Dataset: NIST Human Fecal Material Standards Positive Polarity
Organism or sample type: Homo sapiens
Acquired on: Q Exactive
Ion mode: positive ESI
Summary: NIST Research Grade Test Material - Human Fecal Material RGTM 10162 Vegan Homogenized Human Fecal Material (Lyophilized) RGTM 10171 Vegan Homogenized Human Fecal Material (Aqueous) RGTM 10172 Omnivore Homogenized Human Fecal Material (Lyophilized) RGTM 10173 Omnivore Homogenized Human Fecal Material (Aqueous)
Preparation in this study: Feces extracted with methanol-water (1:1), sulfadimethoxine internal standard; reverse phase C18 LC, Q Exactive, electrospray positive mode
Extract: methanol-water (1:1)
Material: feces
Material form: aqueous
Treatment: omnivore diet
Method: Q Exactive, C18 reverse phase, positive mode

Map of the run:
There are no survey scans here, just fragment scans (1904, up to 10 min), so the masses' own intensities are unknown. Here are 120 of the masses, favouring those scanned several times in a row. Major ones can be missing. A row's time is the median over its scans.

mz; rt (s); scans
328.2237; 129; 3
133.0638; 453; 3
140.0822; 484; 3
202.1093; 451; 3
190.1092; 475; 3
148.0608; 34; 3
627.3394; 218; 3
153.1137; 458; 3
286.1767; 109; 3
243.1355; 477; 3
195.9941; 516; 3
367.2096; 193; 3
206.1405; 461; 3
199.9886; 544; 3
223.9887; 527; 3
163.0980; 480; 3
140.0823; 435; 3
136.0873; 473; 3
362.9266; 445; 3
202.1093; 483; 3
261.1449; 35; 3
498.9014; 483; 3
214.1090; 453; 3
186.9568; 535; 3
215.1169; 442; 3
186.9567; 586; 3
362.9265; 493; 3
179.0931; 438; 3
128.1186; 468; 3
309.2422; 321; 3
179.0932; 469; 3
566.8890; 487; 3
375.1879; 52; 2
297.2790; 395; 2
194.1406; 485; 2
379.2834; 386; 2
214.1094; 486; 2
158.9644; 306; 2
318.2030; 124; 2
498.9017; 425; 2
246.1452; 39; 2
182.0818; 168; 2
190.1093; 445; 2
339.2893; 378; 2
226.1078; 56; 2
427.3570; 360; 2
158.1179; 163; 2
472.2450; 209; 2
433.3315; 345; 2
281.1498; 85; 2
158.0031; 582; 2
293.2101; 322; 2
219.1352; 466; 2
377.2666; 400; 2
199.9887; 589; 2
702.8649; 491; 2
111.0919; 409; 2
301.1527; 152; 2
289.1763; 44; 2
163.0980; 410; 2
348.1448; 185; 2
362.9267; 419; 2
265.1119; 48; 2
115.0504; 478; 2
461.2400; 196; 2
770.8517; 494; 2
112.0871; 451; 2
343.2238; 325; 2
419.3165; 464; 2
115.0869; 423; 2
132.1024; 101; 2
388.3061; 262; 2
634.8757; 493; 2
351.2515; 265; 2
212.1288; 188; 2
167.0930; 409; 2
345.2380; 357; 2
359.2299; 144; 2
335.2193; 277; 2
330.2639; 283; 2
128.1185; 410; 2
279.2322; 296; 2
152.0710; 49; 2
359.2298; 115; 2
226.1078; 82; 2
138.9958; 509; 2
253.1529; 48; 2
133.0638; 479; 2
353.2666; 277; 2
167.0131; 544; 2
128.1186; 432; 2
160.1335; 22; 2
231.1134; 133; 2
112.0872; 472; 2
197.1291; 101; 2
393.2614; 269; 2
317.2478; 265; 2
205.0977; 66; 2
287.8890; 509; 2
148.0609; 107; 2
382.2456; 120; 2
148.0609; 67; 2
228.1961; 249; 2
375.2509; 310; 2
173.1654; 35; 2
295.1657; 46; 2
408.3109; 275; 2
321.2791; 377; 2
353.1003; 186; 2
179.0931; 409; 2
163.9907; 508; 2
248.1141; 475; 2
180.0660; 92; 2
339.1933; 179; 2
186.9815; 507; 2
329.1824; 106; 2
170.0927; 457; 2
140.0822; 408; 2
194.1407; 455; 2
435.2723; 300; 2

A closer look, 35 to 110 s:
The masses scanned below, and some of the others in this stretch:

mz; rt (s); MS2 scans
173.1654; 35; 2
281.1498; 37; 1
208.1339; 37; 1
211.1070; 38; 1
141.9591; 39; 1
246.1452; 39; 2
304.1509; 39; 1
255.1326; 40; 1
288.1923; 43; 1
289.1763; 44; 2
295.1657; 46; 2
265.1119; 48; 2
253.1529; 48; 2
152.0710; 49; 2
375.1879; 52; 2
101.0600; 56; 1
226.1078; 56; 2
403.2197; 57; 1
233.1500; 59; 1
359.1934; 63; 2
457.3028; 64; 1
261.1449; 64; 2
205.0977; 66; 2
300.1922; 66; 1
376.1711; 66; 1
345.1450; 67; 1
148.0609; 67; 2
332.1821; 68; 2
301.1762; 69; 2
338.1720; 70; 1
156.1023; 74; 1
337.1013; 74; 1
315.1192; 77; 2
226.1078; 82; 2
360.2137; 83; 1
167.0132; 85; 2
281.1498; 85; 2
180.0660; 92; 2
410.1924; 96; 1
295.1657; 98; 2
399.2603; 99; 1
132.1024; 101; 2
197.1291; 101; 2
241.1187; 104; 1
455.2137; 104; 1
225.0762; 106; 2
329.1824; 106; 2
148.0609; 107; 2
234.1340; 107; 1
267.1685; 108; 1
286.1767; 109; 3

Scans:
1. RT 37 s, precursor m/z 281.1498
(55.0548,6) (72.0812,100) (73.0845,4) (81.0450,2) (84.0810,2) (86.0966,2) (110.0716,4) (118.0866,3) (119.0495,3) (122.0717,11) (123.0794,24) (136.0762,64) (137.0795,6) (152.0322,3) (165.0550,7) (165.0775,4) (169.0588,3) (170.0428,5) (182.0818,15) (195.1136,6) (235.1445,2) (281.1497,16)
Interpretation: Level 3: C14H20N2O4 | [M+H]+ | Val-Tyr or isomer | CC(C)C(N)C(=O)NC(Cc1ccc(O)cc1)C(=O)O The isomer Tyrosyl-Valine (CC(C)C(NC(=O)C(N)Cc1ccc(O)cc1)C(=O)O) fits about as well. Class: Organic acids and derivatives > Carboxylic acids and derivatives.
Assigned peaks:
  m/z 55.0548 C4H7+
  m/z 72.0812 C4H10N+
  m/z 119.0495 C8H7O+
  m/z 136.0762 C8H10NO+
  m/z 165.0550 C9H9O3+
  m/z 182.0818 C9H12NO3+ (C5H9NO lost)
  m/z 235.1445 C13H19N2O2+ (CH2O2 lost)
  m/z 281.1497 C14H21N2O4+ (precursor)

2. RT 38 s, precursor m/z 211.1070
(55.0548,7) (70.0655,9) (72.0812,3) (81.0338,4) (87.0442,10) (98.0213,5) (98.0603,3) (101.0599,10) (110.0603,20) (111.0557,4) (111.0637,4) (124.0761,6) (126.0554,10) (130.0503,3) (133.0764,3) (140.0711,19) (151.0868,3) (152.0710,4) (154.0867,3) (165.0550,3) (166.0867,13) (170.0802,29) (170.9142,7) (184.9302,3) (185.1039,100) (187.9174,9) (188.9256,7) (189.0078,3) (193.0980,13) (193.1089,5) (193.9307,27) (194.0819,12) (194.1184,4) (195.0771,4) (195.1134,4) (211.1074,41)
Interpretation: Best ion formula, uncertain: C10H15N2O3+. This scan alone may not settle the call.

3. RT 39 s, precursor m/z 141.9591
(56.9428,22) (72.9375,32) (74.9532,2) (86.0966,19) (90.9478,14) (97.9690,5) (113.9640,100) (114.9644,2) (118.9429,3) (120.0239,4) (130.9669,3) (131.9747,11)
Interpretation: Likely inorganic or metal-containing ion.

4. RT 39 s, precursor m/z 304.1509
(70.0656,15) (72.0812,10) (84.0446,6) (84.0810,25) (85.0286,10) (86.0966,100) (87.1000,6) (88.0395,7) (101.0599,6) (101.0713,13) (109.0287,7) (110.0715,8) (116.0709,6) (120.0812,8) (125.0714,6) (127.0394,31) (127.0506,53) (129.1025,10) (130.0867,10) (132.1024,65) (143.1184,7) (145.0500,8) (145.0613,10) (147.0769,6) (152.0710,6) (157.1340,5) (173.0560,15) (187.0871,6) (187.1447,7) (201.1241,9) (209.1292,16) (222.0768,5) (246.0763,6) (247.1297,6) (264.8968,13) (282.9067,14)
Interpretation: C12H22N3O6+; most likely C12H21N3O6 as [M+H]+. No structure assigned. This scan alone may not settle the call.
Structure candidates for C12H21N3O6 [M+H]+, most likely first:
  Gly-Asp-Ile, CCC(C)C(NC(=O)C(CC(=O)O)NC(=O)CN)C(=O)O: 0.12
  Gly-Asp-Leu, CC(C)CC(NC(=O)C(CC(=O)O)NC(=O)CN)C(=O)O: 0.06
  Asp-Gly-Leu, CC(C)CC(NC(=O)CNC(=O)C(N)CC(=O)O)C(=O)O: 0.03
  other: 0.79
Assigned peaks:
  m/z 70.0656 C4H8N+
  m/z 72.0812 C4H10N+
  m/z 84.0446 C4H6NO+
  m/z 84.0810 C5H10N+
  m/z 85.0286 C4H5O2+
  m/z 86.0966 C5H12N+
  m/z 88.0395 C3H6NO2+
  m/z 101.0599 C5H9O2+
  m/z 101.0713 C4H9N2O+
  m/z 109.0287 C6H5O2+
  m/z 110.0715 C5H8N3+
  m/z 116.0709 C5H10NO2+
  m/z 120.0812 C8H10N+
  m/z 125.0714 C6H9N2O+
  m/z 127.0394 C6H7O3+
  m/z 127.0506 C5H7N2O2+
  m/z 129.1025 C6H13N2O+
  m/z 130.0867 C6H12NO2+
  m/z 132.1024 C6H14NO2+
  m/z 143.1184 C7H15N2O+
  m/z 145.0500 C6H9O4+
  m/z 145.0613 C5H9N2O3+
  m/z 147.0769 C5H11N2O3+
  m/z 152.0710 C8H10NO2+
  m/z 157.1340 C8H17N2O+
  m/z 173.0560 C6H9N2O4+
  m/z 187.0871 C11H11N2O+
  m/z 187.1447 C9H19N2O2+
  m/z 201.1241 C9H17N2O3+
  m/z 209.1292 C11H17N2O2+ (CH5NO4 lost)
  m/z 222.0768 C11H12NO4+
  m/z 247.1297 C10H19N2O5+ (C2H3NO lost)

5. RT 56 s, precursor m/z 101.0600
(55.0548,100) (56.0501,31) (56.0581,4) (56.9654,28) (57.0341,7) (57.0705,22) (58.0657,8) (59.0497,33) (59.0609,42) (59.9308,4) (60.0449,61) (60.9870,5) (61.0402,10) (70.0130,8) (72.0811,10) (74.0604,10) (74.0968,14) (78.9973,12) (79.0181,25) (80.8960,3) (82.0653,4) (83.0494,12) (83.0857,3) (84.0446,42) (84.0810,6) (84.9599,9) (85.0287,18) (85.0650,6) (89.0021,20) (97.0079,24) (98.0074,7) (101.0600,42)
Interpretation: C5H9O2+; most likely C5H8O2 as [M+H]+. No structure assigned.

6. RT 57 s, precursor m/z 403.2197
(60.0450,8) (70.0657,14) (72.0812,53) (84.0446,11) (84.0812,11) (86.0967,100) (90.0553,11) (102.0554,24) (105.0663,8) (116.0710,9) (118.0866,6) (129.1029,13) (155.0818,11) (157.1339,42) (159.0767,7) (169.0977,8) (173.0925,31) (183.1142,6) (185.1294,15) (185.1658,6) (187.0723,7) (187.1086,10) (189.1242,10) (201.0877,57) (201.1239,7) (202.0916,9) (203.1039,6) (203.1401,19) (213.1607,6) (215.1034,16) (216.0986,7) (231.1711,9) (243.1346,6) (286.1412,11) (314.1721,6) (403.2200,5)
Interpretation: C17H31N4O7+; most likely C17H30N4O7 as [M+H]+. No structure assigned.
Assigned peaks:
  m/z 60.0450 C2H6NO+
  m/z 70.0657 C4H8N+
  m/z 72.0812 C4H10N+
  m/z 84.0446 C4H6NO+
  m/z 84.0812 C5H10N+
  m/z 86.0967 C5H12N+
  m/z 90.0553 C3H8NO2+
  m/z 102.0554 C4H8NO2+
  m/z 105.0663 C3H9N2O2+
  m/z 116.0710 C5H10NO2+
  m/z 118.0866 C5H12NO2+
  m/z 129.1029 C6H13N2O+
  m/z 155.0818 C7H11N2O2+
  m/z 157.1339 C8H17N2O+
  m/z 159.0767 C6H11N2O3+
  m/z 169.0977 C8H13N2O2+
  m/z 173.0925 C7H13N2O3+
  m/z 183.1142 C9H15N2O2+
  m/z 185.1294 C9H17N2O2+
  m/z 185.1658 C10H21N2O+
  m/z 187.0723 C7H11N2O4+
  m/z 187.1086 C8H15N2O3+
  m/z 189.1242 C8H17N2O3+
  m/z 201.0877 C8H13N2O4+
  m/z 201.1239 C9H17N2O3+
  m/z 203.1039 C8H15N2O4+
  m/z 203.1401 C9H19N2O3+
  m/z 213.1607 C11H21N2O2+
  m/z 215.1034 C9H15N2O4+
  m/z 216.0986 C8H14N3O4+
  m/z 231.1711 C11H23N2O3+
  m/z 243.1346 C11H19N2O4+
  m/z 286.1412 C12H20N3O5+
  m/z 314.1721 C14H24N3O5+ (C3H7NO2 lost)
  m/z 403.2200 C17H31N4O7+ (precursor)

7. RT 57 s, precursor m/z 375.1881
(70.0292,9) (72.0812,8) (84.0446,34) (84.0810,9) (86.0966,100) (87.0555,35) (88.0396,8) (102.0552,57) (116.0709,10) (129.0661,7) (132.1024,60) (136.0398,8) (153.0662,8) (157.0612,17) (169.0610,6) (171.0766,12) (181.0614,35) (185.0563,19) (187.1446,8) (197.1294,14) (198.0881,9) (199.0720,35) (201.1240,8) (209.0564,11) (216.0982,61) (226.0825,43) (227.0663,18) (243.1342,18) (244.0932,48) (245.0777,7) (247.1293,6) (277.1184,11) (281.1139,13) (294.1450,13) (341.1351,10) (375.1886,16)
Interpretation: C15H27N4O7+; most likely C15H26N4O7 as [M+H]+. No structure assigned.
Structure candidates for C15H26N4O7 [M+H]+, most likely first:
  Asn-Glu-Ile, CCC(C)C(NC(=O)C(CCC(=O)O)NC(=O)C(N)CC(N)=O)C(=O)O: 0.09
  Asn-Glu-Leu, CC(C)CC(NC(=O)C(CCC(=O)O)NC(=O)C(N)CC(N)=O)C(=O)O: 0.06
  other: 0.85
Assigned peaks:
  m/z 70.0292 C3H4NO+
  m/z 72.0812 C4H10N+
  m/z 84.0446 C4H6NO+
  m/z 84.0810 C5H10N+
  m/z 86.0966 C5H12N+
  m/z 87.0555 C3H7N2O+
  m/z 88.0396 C3H6NO2+
  m/z 102.0552 C4H8NO2+
  m/z 116.0709 C5H10NO2+
  m/z 129.0661 C5H9N2O2+
  m/z 132.1024 C6H14NO2+
  m/z 136.0398 C7H6NO2+
  m/z 153.0662 C7H9N2O2+
  m/z 157.0612 C6H9N2O3+
  m/z 169.0610 C7H9N2O3+
  m/z 171.0766 C7H11N2O3+
  m/z 181.0614 C8H9N2O3+
  m/z 185.0563 C7H9N2O4+
  m/z 187.1446 C9H19N2O2+
  m/z 197.1294 C10H17N2O2+
  m/z 198.0881 C8H12N3O3+
  m/z 199.0720 C8H11N2O4+
  m/z 201.1240 C9H17N2O3+
  m/z 216.0982 C8H14N3O4+
  m/z 226.0825 C9H12N3O4+
  m/z 227.0663 C9H11N2O5+
  m/z 243.1342 C11H19N2O4+
  m/z 244.0932 C9H14N3O5+
  m/z 245.0777 C9H13N2O6+
  m/z 247.1293 C10H19N2O5+
  m/z 277.1184 C14H17N2O4+
  m/z 281.1139 C13H17N2O5+
  m/z 294.1450 C14H20N3O4+
  m/z 375.1886 C15H27N4O7+ (precursor)

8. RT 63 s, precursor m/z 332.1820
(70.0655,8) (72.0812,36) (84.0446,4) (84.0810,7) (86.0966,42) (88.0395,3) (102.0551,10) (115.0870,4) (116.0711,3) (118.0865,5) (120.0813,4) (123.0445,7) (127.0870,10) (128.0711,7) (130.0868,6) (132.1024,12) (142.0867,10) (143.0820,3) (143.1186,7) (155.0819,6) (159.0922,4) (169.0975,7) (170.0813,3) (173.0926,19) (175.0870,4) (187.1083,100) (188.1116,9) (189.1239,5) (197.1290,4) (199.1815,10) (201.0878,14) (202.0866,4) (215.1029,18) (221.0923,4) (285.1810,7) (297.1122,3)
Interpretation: C14H26N3O6+; most likely C14H25N3O6 as [M+H]+. No structure assigned.
Structure candidates for C14H25N3O6 [M+H]+, most likely first:
  Asp-Val-Val, CC(C)C(NC(=O)C(NC(=O)C(N)CC(=O)O)C(C)C)C(=O)O: 0.14
  other: 0.86
Assigned peaks:
  m/z 70.0655 C4H8N+
  m/z 72.0812 C4H10N+
  m/z 84.0446 C4H6NO+
  m/z 84.0810 C5H10N+
  m/z 86.0966 C5H12N+
  m/z 102.0551 C4H8NO2+
  m/z 118.0865 C5H12NO2+
  m/z 123.0445 C7H7O2+
  m/z 127.0870 C6H11N2O+
  m/z 128.0711 C6H10NO2+
  m/z 130.0868 C6H12NO2+
  m/z 132.1024 C6H14NO2+
  m/z 142.0867 C7H12NO2+
  m/z 143.1186 C7H15N2O+
  m/z 155.0819 C7H11N2O2+
  m/z 159.0922 C10H11N2+
  m/z 169.0975 C8H13N2O2+
  m/z 173.0926 C7H13N2O3+
  m/z 175.0870 C10H11N2O+
  m/z 187.1083 C8H15N2O3+
  m/z 189.1239 C8H17N2O3+
  m/z 199.1815 C11H23N2O+
  m/z 201.0878 C8H13N2O4+
  m/z 202.0866 C12H12NO2+
  m/z 215.1029 C9H15N2O4+

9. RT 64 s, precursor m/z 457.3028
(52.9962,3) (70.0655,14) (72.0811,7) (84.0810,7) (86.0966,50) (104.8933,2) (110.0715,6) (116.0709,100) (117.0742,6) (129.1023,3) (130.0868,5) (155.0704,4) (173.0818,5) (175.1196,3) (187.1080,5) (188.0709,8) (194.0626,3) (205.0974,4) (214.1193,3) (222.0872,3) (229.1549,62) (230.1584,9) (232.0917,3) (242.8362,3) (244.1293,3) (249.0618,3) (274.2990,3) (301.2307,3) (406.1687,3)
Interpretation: Composition C22H41N4O6+; not identified further. Likely class: Carboxylic acids and derivatives.
Assigned peaks:
  m/z 70.0655 C4H8N+
  m/z 72.0811 C4H10N+
  m/z 84.0810 C5H10N+
  m/z 86.0966 C5H12N+
  m/z 110.0715 C5H8N3+
  m/z 116.0709 C5H10NO2+
  m/z 130.0868 C6H12NO2+
  m/z 187.1080 C8H15N2O3+
  m/z 188.0709 C11H10NO2+
  m/z 205.0974 C11H13N2O2+
  m/z 229.1549 C11H21N2O3+

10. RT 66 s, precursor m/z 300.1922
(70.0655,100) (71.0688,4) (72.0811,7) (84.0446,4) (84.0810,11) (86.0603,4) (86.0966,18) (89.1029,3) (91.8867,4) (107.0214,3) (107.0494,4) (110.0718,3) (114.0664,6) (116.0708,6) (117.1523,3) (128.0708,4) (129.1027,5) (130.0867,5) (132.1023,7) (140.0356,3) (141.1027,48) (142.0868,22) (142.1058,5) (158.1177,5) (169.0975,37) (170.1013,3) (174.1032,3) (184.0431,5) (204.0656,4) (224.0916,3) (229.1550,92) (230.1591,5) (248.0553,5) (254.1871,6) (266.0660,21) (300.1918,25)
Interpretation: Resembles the [M+H]+ spectrum of diprotin A (CCC(C)C(N)C(=O)N1CCCC1C(=O)NC(C(=O)O)C(C)CC, m/z 342.2387); the precursor differs by -C3H6. Ion C14H26N3O4+, neutral C14H25N3O4. The scaffold is a hypothesis.
Assigned peaks:
  m/z 70.0655 C4H8N+
  m/z 72.0811 C4H10N+
  m/z 84.0446 C4H6NO+
  m/z 84.0810 C5H10N+
  m/z 86.0966 C5H12N+
  m/z 116.0708 C5H10NO2+
  m/z 129.1027 C6H13N2O+
  m/z 132.1023 C6H14NO2+
  m/z 141.1027 C7H13N2O+
  m/z 169.0975 C8H13N2O2+
  m/z 229.1550 C11H21N2O3+ (C3H5NO lost)
  m/z 300.1918 C14H26N3O4+ (precursor)

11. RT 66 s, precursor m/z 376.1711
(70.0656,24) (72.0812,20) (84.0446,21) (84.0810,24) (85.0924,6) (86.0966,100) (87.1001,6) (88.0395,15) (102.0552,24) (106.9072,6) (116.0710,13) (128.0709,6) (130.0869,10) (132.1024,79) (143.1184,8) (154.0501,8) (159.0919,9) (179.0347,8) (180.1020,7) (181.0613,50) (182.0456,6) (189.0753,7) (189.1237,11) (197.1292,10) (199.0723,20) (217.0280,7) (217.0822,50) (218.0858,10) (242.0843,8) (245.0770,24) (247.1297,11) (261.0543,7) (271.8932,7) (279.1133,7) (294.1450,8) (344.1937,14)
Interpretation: C15H26N3O8+; most likely C15H25N3O8 as [M+H]+. No structure assigned. Likely class: Polypeptides.
Structure candidates for C15H25N3O8 [M+H]+, most likely first:
  Glu-Asp-Ile, CCC(C)C(NC(=O)C(CC(=O)O)NC(=O)C(N)CCC(=O)O)C(=O)O: 0.06
  Glu-Asp-Leu, CC(C)CC(NC(=O)C(CC(=O)O)NC(=O)C(N)CCC(=O)O)C(=O)O: 0.04
  other: 0.90
Assigned peaks:
  m/z 70.0656 C4H8N+
  m/z 72.0812 C4H10N+
  m/z 84.0446 C4H6NO+
  m/z 84.0810 C5H10N+
  m/z 86.0966 C5H12N+
  m/z 88.0395 C3H6NO2+
  m/z 102.0552 C4H8NO2+
  m/z 116.0710 C5H10NO2+
  m/z 128.0709 C6H10NO2+
  m/z 130.0869 C6H12NO2+
  m/z 132.1024 C6H14NO2+
  m/z 143.1184 C7H15N2O+
  m/z 154.0501 C7H8NO3+
  m/z 159.0919 C10H11N2+
  m/z 179.0347 C9H7O4+
  m/z 180.1020 C10H14NO2+
  m/z 181.0613 C8H9N2O3+
  m/z 182.0456 C8H8NO4+
  m/z 189.1237 C8H17N2O3+
  m/z 197.1292 C10H17N2O2+
  m/z 199.0723 C8H11N2O4+
  m/z 217.0822 C8H13N2O5+
  m/z 245.0770 C9H13N2O6+
  m/z 247.1297 C10H19N2O5+
  m/z 294.1450 C14H20N3O4+

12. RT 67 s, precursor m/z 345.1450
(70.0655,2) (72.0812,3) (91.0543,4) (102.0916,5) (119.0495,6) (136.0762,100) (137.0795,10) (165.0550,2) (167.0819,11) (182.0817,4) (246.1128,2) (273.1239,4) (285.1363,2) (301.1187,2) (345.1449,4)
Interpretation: C18H20N2O5, seen as [M+H]+. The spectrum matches Tyr-Tyr, NC(Cc1ccc(O)cc1)C(=O)NC(Cc1ccc(O)cc1)C(=O)O (MSI level 2). Class: Carboxylic acids and derivatives.
Assigned peaks:
  m/z 91.0543 C7H7+ benzyl/tropylium
  m/z 102.0916 C5H12NO+
  m/z 119.0495 C8H7O+
  m/z 136.0762 C8H10NO+ tyrosine immonium
  m/z 165.0550 C9H9O3+ (piece *C(Cc1ccc(O)cc1)C(=O)O)
  m/z 182.0817 C9H12NO3+ (piece *NC(Cc1ccc(O)cc1)C(=O)O)
  m/z 345.1449 C18H21N2O5+ (precursor)

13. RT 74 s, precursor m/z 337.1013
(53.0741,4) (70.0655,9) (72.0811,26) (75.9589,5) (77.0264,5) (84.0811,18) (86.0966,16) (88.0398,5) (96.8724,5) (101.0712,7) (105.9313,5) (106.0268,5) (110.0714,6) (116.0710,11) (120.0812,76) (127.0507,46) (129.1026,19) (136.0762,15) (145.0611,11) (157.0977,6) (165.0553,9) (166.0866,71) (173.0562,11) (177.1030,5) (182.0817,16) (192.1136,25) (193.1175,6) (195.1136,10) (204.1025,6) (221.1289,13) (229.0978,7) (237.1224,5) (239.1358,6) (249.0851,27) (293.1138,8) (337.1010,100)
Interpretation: C13H18N2NaO7+; most likely C13H18N2O7 as [M+Na]+. No structure assigned. This ion alone may not settle the call.
Assigned peaks:
  m/z 70.0655 C4H8N+
  m/z 72.0811 C4H10N+
  m/z 84.0811 C5H10N+
  m/z 86.0966 C5H12N+
  m/z 88.0398 C3H6NO2+
  m/z 101.0712 C4H9N2O+
  m/z 106.0268 C4H5NNaO+
  m/z 116.0710 C5H10NO2+
  m/z 120.0812 C8H10N+
  m/z 127.0507 C5H7N2O2+
  m/z 129.1026 C6H13N2O+
  m/z 136.0762 C8H10NO+
  m/z 145.0611 C5H9N2O3+
  m/z 157.0977 C7H13N2O2+
  m/z 165.0553 C9H9O3+
  m/z 166.0866 C9H12NO2+
  m/z 173.0562 C6H9N2O4+
  m/z 177.1030 C10H13N2O+
  m/z 182.0817 C9H12NO3+
  m/z 195.1136 C10H15N2O2+
  m/z 204.1025 C12H14NO2+
  m/z 237.1224 C10H18N2NaO3+ (C3O4 lost)
  m/z 249.0851 C10H14N2NaO4+ (C3H4O3 lost)
  m/z 337.1010 C13H18N2NaO7+ (precursor)

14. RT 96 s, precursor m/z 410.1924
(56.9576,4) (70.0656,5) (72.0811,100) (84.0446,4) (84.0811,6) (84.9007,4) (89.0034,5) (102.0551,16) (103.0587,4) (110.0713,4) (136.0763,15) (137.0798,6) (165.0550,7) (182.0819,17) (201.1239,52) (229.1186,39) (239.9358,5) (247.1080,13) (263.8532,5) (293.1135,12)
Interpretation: C19H28N3O7+; most likely C19H27N3O7 as [M+H]+. No structure assigned. Likely class: Polypeptides.
Structure candidates for C19H27N3O7 [M+H]+, most likely first:
  Val-Glu-Tyr, CC(C)C(N)C(=O)NC(CCC(=O)O)C(=O)NC(Cc1ccc(O)cc1)C(=O)O: 0.44
  Glu-Val-Tyr, CC(C)C(NC(=O)C(N)CCC(=O)O)C(=O)NC(Cc1ccc(O)cc1)C(=O)O: 0.05
  other: 0.51
Assigned peaks:
  m/z 70.0656 C4H8N+
  m/z 72.0811 C4H10N+
  m/z 84.0446 C4H6NO+
  m/z 84.0811 C5H10N+
  m/z 102.0551 C4H8NO2+
  m/z 110.0713 C5H8N3+
  m/z 136.0763 C8H10NO+
  m/z 165.0550 C9H9O3+
  m/z 182.0819 C9H12NO3+
  m/z 201.1239 C9H17N2O3+
  m/z 229.1186 C10H17N2O4+
  m/z 247.1080 C13H15N2O3+
  m/z 293.1135 C14H17N2O5+

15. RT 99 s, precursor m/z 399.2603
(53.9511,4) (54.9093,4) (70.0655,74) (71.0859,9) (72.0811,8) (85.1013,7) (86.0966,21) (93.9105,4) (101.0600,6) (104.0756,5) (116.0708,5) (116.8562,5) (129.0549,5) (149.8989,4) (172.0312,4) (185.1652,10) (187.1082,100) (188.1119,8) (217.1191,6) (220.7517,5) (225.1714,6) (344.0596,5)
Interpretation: C19H35N4O5+; most likely C19H34N4O5 as [M+H]+. No structure assigned. Likely class: Polypeptides.
Structure candidates for C19H34N4O5 [M+H]+, most likely first:
  CC(C)CC(N)C(=O)NC(C(=O)N1CCCC1C(=O)NC(C)C(=O)O)C(C)C (in silico): 0.06
  CCC(C)C(N)C(=O)NC(C(=O)N1CCCC1C(=O)NC(C)C(=O)O)C(C)C (in silico): 0.04
  CCC(C)C(NC(=O)C(N)C(C)C)C(=O)N1CCCC1C(=O)NC(C)C(=O)O (in silico): 0.04
  other: 0.86
Assigned peaks:
  m/z 70.0655 C4H8N+
  m/z 71.0859 C5H11+
  m/z 72.0811 C4H10N+
  m/z 85.1013 C6H13+
  m/z 86.0966 C5H12N+
  m/z 101.0600 C5H9O2+
  m/z 116.0708 C5H10NO2+
  m/z 129.0549 C6H9O3+
  m/z 185.1652 C10H21N2O+
  m/z 187.1082 C8H15N2O3+
  m/z 217.1191 C9H17N2O4+
  m/z 225.1714 C11H21N4O+

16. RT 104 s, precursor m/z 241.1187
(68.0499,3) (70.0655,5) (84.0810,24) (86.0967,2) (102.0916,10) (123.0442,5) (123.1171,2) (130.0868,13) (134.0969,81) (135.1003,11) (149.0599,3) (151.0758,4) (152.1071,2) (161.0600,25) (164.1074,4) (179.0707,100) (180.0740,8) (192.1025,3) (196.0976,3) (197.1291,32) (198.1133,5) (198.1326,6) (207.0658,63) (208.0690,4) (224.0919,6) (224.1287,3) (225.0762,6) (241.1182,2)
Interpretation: Best ion formula, uncertain: C11H17N2O4+.
Assigned peaks:
  m/z 70.0655 C4H8N+
  m/z 84.0810 C5H10N+
  m/z 102.0916 C5H12NO+
  m/z 123.0442 C7H7O2+
  m/z 130.0868 C6H12NO2+
  m/z 134.0969 C9H12N+
  m/z 161.0600 C10H9O2+
  m/z 164.1074 C10H14NO+ (CH3NO3 lost)
  m/z 179.0707 C10H11O3+ (CH6N2O lost)
  m/z 197.1291 C10H17N2O2+ (CO2 lost)
  m/z 198.1133 C10H16NO3+ (HNCO lost)
  m/z 224.0919 C11H14NO4+ (NH3 lost)
  m/z 241.1182 C11H17N2O4+ (precursor)

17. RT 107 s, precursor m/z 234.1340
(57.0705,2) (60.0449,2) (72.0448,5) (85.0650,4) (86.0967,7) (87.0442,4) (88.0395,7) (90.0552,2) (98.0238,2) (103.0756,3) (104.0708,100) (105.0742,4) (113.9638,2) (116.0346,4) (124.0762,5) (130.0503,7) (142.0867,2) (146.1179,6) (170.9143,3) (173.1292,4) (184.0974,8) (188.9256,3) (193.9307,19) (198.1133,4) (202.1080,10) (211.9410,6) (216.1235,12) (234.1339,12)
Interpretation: Composition C10H20NO5+; not identified further. Likely class: Carboxylic acids and derivatives.
Assigned peaks:
  m/z 72.0448 C3H6NO+
  m/z 85.0650 C5H9O+
  m/z 86.0967 C5H12N+
  m/z 88.0395 C3H6NO2+
  m/z 104.0708 C4H10NO2+
  m/z 116.0346 C4H6NO3+
  m/z 124.0762 C7H10NO+
  m/z 130.0503 C5H8NO3+
  m/z 146.1179 C7H16NO2+ (C3H4O3 lost)
  m/z 184.0974 C9H14NO3+
  m/z 198.1133 C10H16NO3+ (2 H2O lost)
  m/z 202.1080 C9H16NO4+ (CH4O lost)
  m/z 216.1235 C10H18NO4+ (H2O lost)
  m/z 234.1339 C10H20NO5+ (precursor)

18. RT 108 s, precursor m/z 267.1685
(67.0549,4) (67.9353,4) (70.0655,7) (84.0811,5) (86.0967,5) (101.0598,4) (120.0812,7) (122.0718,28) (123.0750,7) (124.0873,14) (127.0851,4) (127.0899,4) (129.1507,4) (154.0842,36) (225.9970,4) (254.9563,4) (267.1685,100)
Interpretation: C12H24N2NaO3+; most likely C12H24N2O3 as [M+Na]+. No structure assigned. Likely class: Carboxylic acids and derivatives.
Structure candidates for C12H24N2O3 [M+Na]+, most likely first:
  Leucylleucine, CC(C)CC(N)C(=O)NC(CC(C)C)C(=O)O: 0.23
  H-Ile-Leu-OH, CCC(C)C(N)C(=O)NC(CC(C)C)C(=O)O: 0.10
  Isoleucylisoleucine, CCC(C)C(N)C(=O)NC(C(=O)O)C(C)CC: 0.08
  H-Leu-Ile-OH, CCC(C)C(NC(=O)C(N)CC(C)C)C(=O)O: 0.04
  other: 0.55
Assigned peaks:
  m/z 67.0549 C5H7+
  m/z 70.0655 C4H8N+
  m/z 84.0811 C5H10N+
  m/z 86.0967 C5H12N+
  m/z 101.0598 C5H9O2+
  m/z 120.0812 C8H10N+
  m/z 127.0851 C4H12N2NaO+
  m/z 154.0842 C6H13NNaO2+
  m/z 267.1685 C12H24N2NaO3+ (precursor)

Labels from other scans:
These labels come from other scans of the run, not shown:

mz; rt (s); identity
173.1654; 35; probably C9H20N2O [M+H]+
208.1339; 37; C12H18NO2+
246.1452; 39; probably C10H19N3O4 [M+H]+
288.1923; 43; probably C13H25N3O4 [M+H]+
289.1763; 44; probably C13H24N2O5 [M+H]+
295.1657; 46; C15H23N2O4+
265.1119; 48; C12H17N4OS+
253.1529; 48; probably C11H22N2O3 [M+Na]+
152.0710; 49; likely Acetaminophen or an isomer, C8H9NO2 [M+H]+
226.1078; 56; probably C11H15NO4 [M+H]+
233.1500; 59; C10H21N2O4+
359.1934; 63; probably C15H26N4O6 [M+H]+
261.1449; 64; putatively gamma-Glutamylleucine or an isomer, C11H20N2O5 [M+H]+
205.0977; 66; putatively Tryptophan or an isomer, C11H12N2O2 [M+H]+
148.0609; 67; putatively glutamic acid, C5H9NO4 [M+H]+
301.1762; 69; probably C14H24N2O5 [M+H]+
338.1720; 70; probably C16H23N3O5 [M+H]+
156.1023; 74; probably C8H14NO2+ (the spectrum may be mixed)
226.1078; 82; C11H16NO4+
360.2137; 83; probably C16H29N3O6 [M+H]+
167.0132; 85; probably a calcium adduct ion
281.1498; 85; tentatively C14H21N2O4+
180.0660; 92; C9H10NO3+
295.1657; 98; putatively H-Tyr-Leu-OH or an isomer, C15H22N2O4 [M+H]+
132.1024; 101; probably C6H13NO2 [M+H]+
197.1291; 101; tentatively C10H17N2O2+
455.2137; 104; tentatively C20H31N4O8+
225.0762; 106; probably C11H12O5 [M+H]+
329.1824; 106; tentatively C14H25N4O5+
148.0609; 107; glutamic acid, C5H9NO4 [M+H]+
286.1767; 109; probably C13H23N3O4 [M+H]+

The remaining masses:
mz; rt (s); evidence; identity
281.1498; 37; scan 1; tentatively Val-Tyr or an isomer, C14H20N2O4 [M+H]+
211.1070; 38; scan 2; tentatively C10H15N2O3+
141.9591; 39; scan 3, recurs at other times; probably an inorganic or metal-containing ion (perhaps background, or a peak's tail)
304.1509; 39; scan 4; probably C12H21N3O6 [M+H]+
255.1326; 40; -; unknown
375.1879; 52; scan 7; probably C15H26N4O7 [M+H]+
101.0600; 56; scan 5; probably C5H8O2 [M+H]+
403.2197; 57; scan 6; probably C17H30N4O7 [M+H]+
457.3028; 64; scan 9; C22H41N4O6+
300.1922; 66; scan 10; probably C14H25N3O4 [M+H]+
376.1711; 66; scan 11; probably C15H25N3O8 [M+H]+
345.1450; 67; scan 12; putatively Tyr-Tyr, C18H20N2O5 [M+H]+
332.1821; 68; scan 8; probably C14H25N3O6 [M+H]+
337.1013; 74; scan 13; probably C13H18N2O7 [M+Na]+
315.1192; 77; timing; probably [M+H]+ of the molecule that gives 337.1013 (C13H18N2O7)
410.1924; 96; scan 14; probably C19H27N3O7 [M+H]+
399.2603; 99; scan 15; probably C19H34N4O5 [M+H]+
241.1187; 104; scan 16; tentatively C11H17N2O4+
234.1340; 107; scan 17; C10H20NO5+
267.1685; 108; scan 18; probably C12H24N2O3 [M+Na]+

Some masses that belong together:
- At 74 s, 2 masses probably come from one molecule, C13H18N2O7: 337.1013 [M+Na]+ and 315.1192 [M+H]+.